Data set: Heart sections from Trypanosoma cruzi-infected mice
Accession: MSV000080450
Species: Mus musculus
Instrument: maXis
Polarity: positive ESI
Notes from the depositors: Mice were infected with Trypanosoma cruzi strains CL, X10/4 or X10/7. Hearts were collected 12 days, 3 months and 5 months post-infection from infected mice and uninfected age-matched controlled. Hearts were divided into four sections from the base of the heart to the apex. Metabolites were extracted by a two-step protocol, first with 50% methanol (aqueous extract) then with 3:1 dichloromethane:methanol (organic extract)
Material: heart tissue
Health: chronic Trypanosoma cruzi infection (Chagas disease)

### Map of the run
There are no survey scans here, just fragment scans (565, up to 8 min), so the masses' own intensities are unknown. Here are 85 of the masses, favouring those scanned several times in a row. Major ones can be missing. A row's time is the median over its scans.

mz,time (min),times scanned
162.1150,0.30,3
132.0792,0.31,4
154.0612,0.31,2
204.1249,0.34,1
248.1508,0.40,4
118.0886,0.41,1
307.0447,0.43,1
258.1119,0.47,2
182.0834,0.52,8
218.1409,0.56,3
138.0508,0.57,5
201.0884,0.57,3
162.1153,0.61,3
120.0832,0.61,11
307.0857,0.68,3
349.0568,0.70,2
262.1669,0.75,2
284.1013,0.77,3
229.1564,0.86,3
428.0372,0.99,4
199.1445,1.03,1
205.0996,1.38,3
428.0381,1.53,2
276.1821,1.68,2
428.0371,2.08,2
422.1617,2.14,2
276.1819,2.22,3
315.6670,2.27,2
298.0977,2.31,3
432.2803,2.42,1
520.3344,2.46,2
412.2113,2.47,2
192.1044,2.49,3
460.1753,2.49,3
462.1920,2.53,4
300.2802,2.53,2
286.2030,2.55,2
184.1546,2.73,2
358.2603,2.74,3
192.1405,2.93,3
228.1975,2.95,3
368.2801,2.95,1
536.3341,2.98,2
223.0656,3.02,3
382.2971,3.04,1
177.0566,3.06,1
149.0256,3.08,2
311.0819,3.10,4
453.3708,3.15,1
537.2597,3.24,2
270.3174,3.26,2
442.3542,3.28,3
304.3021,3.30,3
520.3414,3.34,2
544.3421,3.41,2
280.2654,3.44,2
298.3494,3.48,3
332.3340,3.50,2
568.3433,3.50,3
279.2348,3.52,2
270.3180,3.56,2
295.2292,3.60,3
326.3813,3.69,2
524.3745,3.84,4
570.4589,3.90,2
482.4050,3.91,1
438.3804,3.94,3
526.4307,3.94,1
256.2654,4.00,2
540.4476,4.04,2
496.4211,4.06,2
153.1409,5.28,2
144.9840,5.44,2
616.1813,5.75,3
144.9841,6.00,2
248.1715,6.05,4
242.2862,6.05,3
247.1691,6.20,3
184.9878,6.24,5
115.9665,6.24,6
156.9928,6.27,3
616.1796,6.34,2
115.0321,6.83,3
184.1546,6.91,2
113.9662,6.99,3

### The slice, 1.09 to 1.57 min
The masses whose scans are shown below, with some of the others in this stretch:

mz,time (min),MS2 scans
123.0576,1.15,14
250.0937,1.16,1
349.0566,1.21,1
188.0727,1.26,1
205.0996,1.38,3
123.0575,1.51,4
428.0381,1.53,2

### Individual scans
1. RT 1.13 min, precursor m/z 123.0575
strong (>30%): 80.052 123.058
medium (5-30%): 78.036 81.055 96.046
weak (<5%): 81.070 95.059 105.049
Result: Mass differences fit HCN to 96.046, HNCO to 80.052.

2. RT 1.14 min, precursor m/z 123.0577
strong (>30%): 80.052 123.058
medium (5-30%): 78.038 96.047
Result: Mass differences fit HCN to 96.047, HNCO to 80.052.

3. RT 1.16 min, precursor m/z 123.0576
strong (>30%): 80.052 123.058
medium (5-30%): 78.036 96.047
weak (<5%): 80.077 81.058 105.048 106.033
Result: Mass differences fit HCN to 96.047, HNCO to 80.052, CH3NO to 78.036.

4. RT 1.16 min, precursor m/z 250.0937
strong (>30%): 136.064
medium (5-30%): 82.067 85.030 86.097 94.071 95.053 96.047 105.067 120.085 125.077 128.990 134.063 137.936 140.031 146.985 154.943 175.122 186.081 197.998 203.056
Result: Likely formula C10H11N5O3 ([M+H]+, ion C10H12N5O3+). A better scan would help confirm this.
Assigned peaks: m/z 203.056 C9H7N4O2+ (loss of CH5NO)

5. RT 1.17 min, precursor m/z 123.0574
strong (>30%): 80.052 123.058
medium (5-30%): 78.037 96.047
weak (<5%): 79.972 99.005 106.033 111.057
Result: Mass differences fit HCN to 96.047, HNCO to 80.052.

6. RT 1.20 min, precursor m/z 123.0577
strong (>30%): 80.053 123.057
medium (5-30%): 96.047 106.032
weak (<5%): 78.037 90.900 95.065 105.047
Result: Mass differences fit HCN to 96.047, HNCO to 80.053.

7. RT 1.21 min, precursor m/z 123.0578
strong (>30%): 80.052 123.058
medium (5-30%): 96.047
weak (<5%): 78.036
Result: Tentative composition C4H12O2P+. Possibly formed in the source.

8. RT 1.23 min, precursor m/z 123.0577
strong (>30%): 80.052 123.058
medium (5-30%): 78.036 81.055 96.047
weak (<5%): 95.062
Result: Mass differences fit HCN to 96.047, HNCO to 80.052, CH3NO to 78.036.

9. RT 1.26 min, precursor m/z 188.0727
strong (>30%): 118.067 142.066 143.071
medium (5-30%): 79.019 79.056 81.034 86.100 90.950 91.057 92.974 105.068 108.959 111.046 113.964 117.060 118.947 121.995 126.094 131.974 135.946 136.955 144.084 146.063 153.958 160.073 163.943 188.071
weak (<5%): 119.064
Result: Composition C11H10NO2+; not identified further. A better scan would help confirm this. Some main peaks are unassigned, so the spectrum may be mixed.

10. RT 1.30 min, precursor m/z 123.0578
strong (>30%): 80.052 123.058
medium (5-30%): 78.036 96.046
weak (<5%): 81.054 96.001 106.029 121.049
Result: Mass differences fit HCN to 96.046, HNCO to 80.052. Fragments with one fitting formula: 96.046 C5H6NO+.

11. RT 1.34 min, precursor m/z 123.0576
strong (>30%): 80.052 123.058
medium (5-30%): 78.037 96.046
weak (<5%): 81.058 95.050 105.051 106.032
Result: Mass differences fit HCN to 96.046, HNCO to 80.052, CH3NO to 78.037.

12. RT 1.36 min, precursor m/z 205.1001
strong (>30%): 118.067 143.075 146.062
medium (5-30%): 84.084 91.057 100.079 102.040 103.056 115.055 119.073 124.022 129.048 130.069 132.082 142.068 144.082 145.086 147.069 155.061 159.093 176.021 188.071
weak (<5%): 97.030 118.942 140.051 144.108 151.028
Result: Likely formula C11H12N2O2 ([M+H]+, ion C11H13N2O2+). Some main peaks are unassigned, so the spectrum may be mixed.

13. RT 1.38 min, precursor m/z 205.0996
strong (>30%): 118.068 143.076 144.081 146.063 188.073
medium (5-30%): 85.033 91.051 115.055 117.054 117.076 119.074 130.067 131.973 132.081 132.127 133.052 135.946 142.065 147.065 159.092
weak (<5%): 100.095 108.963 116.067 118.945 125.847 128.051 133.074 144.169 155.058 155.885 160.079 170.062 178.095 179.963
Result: Likely formula C11H12N2O2 ([M+H]+, ion C11H13N2O2+). Some main peaks are unassigned, so the spectrum may be mixed.

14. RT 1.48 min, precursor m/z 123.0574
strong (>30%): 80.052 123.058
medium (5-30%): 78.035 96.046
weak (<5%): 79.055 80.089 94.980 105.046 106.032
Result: Tentative composition C4H12O2P+. Possibly formed in the source.

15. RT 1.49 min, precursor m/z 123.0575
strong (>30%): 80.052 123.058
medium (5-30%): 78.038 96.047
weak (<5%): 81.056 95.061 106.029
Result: Tentative composition C4H12O2P+. Possibly formed in the source.

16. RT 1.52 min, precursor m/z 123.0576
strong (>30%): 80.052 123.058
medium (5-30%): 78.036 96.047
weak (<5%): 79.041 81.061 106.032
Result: Mass differences fit HCN to 96.047, HNCO to 80.052, CH3NO to 78.036.

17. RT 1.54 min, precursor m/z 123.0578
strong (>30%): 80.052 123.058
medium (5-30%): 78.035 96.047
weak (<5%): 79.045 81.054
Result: Mass differences fit HCN to 96.047, HNCO to 80.052. Fragments with one fitting formula: 78.035 C5H4N+.

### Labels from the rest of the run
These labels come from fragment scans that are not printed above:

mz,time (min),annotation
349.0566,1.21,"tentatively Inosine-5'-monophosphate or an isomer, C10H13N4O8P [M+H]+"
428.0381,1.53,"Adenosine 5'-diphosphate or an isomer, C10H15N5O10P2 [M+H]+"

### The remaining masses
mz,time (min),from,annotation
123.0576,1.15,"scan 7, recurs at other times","tentatively C4H12O2P+ (perhaps background, or a peak's tail)"
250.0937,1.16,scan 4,probably C10H11N5O3 [M+H]+
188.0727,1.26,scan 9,probably C11H10NO2+ (the spectrum may be mixed)
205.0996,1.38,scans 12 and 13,probably C11H12N2O2 [M+H]+ (the spectrum may be mixed)
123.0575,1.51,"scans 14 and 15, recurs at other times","tentatively C4H12O2P+ (perhaps background, or a peak's tail)"